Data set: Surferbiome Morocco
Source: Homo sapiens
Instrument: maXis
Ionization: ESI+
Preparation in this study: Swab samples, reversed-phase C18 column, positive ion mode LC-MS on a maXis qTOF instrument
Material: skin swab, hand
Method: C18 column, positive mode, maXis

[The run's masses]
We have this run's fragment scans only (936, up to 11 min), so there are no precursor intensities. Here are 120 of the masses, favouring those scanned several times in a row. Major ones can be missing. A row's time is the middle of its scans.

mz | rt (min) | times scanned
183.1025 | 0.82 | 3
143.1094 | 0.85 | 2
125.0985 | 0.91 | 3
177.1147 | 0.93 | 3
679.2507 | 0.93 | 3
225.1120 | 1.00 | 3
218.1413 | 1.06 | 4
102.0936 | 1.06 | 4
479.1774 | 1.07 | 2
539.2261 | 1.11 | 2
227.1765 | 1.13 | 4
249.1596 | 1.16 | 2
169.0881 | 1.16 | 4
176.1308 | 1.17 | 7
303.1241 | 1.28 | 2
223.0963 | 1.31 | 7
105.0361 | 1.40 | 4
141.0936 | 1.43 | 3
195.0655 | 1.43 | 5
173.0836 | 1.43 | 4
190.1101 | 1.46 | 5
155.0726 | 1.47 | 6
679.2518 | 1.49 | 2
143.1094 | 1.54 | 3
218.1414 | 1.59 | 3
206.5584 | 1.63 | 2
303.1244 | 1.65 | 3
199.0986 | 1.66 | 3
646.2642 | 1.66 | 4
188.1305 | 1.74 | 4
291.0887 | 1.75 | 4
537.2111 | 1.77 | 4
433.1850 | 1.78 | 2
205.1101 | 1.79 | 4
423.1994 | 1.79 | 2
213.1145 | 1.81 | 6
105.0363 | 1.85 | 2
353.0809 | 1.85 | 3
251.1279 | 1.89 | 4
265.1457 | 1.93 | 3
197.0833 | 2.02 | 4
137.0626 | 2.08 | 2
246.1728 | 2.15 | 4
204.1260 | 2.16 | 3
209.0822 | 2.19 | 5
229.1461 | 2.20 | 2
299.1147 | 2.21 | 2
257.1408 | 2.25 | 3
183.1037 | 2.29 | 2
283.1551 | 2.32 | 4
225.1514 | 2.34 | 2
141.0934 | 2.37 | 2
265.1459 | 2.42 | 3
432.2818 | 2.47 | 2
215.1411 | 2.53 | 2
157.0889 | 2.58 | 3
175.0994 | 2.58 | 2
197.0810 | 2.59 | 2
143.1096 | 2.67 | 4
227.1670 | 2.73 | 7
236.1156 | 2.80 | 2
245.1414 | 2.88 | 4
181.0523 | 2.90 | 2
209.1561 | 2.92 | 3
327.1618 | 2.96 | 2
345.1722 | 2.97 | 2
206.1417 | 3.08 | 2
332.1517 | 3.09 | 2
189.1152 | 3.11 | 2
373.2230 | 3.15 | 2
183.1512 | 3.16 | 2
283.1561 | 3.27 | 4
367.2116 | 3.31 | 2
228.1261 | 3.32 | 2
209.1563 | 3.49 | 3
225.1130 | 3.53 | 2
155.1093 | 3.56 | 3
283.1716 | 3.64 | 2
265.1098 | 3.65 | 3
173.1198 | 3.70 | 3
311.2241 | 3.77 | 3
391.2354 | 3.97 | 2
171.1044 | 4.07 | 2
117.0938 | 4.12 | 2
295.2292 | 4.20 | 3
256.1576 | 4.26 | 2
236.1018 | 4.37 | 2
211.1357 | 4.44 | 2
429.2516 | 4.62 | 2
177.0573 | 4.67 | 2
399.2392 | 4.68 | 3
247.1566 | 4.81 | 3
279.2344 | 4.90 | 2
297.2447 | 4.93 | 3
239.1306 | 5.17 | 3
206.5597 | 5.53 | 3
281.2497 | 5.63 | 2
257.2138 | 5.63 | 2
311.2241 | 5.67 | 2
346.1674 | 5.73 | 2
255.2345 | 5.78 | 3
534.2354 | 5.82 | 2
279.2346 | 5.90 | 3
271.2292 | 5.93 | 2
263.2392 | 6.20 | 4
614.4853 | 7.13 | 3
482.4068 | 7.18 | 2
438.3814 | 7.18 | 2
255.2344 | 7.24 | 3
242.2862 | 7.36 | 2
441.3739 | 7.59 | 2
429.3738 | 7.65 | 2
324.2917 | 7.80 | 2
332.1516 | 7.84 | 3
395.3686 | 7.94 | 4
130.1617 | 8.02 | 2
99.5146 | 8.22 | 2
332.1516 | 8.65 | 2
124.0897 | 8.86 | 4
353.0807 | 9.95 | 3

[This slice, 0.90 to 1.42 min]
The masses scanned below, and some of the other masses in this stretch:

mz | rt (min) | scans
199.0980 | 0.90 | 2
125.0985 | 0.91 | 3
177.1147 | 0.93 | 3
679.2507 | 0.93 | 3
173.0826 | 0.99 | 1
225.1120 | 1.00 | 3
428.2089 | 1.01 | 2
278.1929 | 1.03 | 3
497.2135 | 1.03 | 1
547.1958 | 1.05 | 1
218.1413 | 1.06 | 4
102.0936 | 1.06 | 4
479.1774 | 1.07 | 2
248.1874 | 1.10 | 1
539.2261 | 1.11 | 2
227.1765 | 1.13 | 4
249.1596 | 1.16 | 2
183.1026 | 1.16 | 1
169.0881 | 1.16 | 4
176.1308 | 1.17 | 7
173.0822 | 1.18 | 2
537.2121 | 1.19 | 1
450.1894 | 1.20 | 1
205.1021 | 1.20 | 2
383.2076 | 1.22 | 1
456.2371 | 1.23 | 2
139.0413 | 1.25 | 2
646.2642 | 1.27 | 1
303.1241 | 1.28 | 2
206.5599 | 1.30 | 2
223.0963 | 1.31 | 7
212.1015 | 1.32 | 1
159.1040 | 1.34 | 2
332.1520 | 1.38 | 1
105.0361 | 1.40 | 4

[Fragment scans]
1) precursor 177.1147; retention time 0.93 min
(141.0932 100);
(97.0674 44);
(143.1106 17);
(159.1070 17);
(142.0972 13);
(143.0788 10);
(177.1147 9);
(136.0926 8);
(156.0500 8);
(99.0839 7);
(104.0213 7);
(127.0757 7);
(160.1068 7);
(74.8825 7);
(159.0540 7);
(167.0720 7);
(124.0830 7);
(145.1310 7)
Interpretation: Likely formula C8H16O4 ([M+H]+, ion C8H17O4+). A better scan would help confirm this. Confidence 0.77.
Peaks: 127.0757 C7H11O2+; 141.0932 C8H13O2+; 177.1147 precursor

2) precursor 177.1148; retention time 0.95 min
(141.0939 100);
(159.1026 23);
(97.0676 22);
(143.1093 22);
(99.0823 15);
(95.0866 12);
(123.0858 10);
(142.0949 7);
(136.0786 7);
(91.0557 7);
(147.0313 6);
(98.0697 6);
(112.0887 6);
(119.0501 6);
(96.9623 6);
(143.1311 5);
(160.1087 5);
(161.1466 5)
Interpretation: Likely formula C8H16O4 ([M+H]+, ion C8H17O4+). A better scan would help confirm this. Confidence 0.84.
Peaks: 91.0557 C7H7+; 95.0866 C7H11+; 99.0823 C6H11O+; 141.0939 C8H13O2+; 159.1026 C8H15O3+

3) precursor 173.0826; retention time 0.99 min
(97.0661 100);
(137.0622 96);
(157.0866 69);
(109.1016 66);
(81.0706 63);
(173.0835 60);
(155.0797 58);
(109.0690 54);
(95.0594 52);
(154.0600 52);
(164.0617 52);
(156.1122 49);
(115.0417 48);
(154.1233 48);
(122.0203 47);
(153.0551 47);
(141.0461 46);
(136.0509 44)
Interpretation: Tentative composition C8H13O4+. Much of the strong signal is not assigned to this ion.

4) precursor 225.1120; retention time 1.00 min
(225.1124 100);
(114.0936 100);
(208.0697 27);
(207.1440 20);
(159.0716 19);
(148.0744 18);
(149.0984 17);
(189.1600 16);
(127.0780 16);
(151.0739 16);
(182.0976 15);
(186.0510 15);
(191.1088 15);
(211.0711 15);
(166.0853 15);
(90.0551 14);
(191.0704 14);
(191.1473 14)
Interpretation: Low-mass fragments fit 127.0780 C7H11O2+, 114.0936 C6H12NO+, 90.0551 C3H8NO2+. No confident formula. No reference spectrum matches.

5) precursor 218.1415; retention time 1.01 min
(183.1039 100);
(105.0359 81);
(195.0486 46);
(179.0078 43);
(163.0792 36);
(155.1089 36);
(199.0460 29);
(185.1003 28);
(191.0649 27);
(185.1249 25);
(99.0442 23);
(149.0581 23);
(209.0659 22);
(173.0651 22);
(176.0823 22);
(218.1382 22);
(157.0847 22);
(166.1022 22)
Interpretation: Tentative composition C10H20NO4+. Much of the strong signal is not assigned to this ion.

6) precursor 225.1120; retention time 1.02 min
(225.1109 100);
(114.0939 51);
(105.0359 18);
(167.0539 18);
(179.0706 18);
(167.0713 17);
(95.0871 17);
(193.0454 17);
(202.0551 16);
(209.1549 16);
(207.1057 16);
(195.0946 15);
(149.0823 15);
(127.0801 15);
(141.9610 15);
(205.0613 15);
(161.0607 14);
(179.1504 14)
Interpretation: Neutral losses: C2H6O to 179.0706. Low-mass fragments fit 114.0939 C6H12NO+, 95.0871 C7H11+. No confident formula. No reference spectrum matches.

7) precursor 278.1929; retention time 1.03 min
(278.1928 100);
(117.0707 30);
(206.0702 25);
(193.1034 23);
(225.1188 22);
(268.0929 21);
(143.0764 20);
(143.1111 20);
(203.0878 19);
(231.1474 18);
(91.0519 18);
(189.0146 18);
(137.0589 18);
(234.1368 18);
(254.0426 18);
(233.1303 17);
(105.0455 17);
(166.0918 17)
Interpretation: Tentative composition C20H24N+. A better scan would help confirm this. Much of the strong signal is not assigned to this ion.

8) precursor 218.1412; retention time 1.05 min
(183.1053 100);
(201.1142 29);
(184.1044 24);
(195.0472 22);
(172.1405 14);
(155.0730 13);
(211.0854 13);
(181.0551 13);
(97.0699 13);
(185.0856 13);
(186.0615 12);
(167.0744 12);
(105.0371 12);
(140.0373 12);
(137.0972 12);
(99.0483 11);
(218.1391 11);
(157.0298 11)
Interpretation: Tentative composition C10H20NO4+.

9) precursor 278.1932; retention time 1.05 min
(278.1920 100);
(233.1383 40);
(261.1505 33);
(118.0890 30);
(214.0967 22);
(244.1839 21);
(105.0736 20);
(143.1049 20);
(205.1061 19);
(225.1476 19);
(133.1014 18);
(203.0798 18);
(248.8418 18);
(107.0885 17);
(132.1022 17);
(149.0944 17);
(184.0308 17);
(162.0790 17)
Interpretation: Tentative composition C20H24N+. A better scan would help confirm this. Much of the strong signal is not assigned to this ion.

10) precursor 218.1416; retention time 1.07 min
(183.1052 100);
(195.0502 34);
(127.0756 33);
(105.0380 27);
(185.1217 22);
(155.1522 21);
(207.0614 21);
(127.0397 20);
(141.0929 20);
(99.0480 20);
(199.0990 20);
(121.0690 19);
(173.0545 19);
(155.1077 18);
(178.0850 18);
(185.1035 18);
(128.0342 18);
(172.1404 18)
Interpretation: Tentative composition C10H20NO4+. Much of the strong signal is not assigned to this ion.

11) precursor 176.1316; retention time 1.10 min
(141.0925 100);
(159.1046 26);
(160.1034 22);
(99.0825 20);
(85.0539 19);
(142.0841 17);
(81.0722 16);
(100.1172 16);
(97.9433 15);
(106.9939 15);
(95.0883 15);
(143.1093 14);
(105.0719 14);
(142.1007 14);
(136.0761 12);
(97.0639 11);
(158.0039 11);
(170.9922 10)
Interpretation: Neutral losses: NH3 to 159.1046. Low-mass fragments fit 143.1093 C8H15O2+. No confident formula. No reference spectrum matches.

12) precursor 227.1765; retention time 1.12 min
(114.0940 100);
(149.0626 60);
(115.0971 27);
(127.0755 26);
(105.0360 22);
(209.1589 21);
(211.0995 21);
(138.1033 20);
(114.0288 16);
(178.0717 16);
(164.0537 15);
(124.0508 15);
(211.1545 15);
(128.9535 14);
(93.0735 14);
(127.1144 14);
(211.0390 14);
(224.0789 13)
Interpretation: Ion formula C12H23N2O2+; adduct and structure open. A better scan would help confirm this. Much of the strong signal is not assigned to this ion.

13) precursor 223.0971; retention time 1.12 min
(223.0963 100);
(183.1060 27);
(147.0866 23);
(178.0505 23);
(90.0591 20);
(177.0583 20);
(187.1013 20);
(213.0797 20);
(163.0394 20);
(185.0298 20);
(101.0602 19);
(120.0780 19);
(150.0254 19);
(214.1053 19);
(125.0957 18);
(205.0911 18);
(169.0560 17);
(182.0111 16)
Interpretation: Tentative composition C12H15O4+. A better scan would help confirm this. Much of the strong signal is not assigned to this ion.

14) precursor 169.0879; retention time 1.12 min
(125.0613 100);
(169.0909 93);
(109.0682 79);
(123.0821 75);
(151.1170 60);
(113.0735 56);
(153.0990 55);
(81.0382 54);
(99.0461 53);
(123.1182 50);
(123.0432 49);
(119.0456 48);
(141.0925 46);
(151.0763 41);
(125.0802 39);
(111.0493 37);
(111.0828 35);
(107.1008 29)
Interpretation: Neutral losses: H2O to 151.0763, CO to 141.0925, CH2O2 to 123.0821. Low-mass fragments fit 113.0735 C5H9N2O+, 111.0828 C7H11O+. No confident formula. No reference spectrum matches.

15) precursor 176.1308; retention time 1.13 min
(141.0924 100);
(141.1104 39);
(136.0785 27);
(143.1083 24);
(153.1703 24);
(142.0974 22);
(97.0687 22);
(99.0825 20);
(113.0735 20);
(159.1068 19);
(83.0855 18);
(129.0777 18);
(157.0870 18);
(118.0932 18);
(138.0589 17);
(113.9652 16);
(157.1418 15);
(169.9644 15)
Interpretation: Tentative composition C8H18NO3+. Much of the strong signal is not assigned to this ion.

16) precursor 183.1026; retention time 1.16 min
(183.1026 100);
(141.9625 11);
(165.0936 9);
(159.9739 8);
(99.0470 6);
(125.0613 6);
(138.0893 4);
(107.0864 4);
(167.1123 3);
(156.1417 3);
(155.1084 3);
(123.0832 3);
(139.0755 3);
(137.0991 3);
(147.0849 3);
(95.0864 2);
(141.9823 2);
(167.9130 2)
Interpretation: Tentative composition C10H15O3+.

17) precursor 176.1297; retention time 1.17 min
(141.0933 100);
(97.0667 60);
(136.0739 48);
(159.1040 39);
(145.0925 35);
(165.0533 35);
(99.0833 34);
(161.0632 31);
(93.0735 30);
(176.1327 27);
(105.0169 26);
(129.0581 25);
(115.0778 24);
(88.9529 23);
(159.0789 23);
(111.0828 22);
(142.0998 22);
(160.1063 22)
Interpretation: Ion formula C8H18NO3+; adduct and structure open. Much of the strong signal is not assigned to this ion.

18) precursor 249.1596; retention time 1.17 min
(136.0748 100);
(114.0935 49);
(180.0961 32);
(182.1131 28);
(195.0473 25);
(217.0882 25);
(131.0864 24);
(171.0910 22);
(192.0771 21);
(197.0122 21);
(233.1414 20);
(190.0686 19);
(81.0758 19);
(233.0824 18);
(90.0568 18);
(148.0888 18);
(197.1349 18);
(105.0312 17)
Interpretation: Tentative composition C12H22N2NaO2+. Another ion of the same compound would help confirm this.

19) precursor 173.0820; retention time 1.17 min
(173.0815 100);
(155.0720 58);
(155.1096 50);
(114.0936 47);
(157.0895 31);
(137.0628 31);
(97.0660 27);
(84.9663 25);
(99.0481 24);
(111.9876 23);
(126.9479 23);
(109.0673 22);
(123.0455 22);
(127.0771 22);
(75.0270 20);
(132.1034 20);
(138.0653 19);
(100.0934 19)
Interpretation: Ion formula C8H13O4+; adduct and structure open. Much of the strong signal is not assigned to this ion.

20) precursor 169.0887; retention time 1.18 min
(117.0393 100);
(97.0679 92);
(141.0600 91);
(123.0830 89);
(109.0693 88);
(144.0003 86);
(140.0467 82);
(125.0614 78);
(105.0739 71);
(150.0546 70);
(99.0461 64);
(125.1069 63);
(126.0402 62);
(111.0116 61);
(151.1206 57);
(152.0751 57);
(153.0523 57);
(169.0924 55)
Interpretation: Tentative composition C9H13O3+. A better scan would help confirm this. Much of the strong signal is not assigned to this ion.

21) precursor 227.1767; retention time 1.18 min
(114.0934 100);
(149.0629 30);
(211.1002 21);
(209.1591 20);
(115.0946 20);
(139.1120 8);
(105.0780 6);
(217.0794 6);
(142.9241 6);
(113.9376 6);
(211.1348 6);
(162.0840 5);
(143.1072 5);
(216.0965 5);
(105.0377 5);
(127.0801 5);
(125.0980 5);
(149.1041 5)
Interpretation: Tentative composition C12H23N2O2+. Confidence 0.57.
Peaks: 114.0934 C6H12NO+; 125.0980 C8H13O+; 139.1120 C9H15O+; 143.1072 C8H15O2+

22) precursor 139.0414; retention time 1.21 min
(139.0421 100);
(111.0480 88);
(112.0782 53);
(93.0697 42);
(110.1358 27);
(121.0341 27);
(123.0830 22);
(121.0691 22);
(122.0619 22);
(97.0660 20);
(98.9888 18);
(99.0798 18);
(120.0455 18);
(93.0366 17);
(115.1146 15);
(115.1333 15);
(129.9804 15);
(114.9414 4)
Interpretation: Neutral losses: CH2O2 to 93.0366. No confident formula. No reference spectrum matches.

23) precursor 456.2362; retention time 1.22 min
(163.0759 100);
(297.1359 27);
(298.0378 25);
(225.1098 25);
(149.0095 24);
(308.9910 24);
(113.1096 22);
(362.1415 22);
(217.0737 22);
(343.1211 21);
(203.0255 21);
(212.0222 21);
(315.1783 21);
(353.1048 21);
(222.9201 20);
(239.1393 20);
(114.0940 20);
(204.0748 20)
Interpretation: Low-mass fragments fit 114.0940 C6H12NO+, 113.1096 C6H13N2+. No confident formula. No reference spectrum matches.

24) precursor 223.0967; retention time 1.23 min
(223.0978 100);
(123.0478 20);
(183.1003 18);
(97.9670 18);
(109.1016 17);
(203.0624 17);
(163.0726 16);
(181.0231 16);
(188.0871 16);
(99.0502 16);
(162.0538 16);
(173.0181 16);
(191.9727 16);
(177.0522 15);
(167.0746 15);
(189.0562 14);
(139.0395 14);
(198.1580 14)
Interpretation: Tentative composition C12H15O4+. A better scan would help confirm this. Much of the strong signal is not assigned to this ion.

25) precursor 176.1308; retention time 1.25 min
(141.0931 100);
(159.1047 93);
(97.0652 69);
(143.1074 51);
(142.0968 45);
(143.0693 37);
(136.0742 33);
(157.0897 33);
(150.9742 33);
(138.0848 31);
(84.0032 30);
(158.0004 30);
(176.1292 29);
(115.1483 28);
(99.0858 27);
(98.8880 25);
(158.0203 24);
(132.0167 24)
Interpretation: Tentative composition C8H18NO3+. Much of the strong signal is not assigned to this ion.

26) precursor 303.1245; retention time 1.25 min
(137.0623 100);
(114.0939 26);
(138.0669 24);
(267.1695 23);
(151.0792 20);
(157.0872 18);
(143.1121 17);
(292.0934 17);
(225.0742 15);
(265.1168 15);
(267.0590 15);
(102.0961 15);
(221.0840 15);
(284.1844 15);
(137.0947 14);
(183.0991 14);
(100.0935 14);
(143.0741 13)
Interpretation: Tentative composition C17H19O5+. A better scan would help confirm this. Much of the strong signal is not assigned to this ion.

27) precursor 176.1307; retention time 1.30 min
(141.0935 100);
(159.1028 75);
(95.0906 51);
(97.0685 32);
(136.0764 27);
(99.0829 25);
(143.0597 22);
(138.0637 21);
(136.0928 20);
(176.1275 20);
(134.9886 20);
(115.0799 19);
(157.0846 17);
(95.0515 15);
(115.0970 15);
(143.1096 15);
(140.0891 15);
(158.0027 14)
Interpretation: Tentative composition C8H18NO3+. Much of the strong signal is not assigned to this ion.

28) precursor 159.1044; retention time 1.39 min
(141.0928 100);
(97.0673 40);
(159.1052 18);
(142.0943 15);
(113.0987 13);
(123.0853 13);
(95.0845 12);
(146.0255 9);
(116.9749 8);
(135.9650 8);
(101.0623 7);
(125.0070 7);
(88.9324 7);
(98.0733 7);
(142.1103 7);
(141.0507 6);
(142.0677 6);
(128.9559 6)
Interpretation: Likely formula C8H14O3 ([M+H]+, ion C8H15O3+). A better scan would help confirm this. Confidence 0.80.
Peaks: 97.0673 C6H9O+; 101.0623 C5H9O2+; 113.0987 C7H13O+; 141.0928 C8H13O2+

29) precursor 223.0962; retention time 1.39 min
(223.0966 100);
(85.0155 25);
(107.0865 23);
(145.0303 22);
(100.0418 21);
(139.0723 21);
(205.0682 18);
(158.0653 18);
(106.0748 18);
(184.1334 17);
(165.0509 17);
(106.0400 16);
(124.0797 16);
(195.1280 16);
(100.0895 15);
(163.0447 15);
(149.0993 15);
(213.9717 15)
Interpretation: Tentative composition C12H15O4+. A better scan would help confirm this. Much of the strong signal is not assigned to this ion.

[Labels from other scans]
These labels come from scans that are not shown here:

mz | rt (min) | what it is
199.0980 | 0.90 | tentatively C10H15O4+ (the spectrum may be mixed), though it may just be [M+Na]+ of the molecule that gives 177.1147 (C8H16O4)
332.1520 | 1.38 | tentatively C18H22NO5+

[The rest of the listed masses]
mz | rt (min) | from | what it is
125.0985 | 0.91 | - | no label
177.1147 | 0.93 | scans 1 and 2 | probably C8H16O4 [M+H]+
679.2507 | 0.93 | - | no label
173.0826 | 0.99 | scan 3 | tentatively C8H13O4+ (the spectrum may be mixed)
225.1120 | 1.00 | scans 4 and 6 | no label
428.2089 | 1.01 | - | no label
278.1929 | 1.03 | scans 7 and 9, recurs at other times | tentatively C20H24N+ (the spectrum may be mixed) (perhaps background, or a peak's tail)
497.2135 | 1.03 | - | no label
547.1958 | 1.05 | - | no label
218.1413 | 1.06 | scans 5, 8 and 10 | tentatively C10H20NO4+ (the spectrum may be mixed)
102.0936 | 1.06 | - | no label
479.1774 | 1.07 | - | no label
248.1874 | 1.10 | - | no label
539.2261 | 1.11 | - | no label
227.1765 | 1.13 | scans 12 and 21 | probably C12H23N2O2+ (the spectrum may be mixed)
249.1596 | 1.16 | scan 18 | tentatively C12H22N2NaO2+
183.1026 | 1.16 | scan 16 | tentatively C10H15O3+
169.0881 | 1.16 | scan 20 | tentatively C9H13O3+ (the spectrum may be mixed)
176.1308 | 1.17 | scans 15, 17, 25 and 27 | tentatively C8H18NO3+ (the spectrum may be mixed)
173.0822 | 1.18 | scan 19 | probably C8H13O4+ (the spectrum may be mixed)
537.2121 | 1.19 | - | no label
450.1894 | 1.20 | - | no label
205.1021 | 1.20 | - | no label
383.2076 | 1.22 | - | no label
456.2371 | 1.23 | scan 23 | no label
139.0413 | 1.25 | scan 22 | no label
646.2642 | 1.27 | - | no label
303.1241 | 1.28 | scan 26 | tentatively C17H19O5+ (the spectrum may be mixed)
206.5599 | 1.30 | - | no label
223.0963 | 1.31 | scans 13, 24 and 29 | tentatively C12H15O4+ (the spectrum may be mixed)
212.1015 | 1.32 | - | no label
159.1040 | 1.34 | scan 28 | probably C8H14O3 [M+H]+
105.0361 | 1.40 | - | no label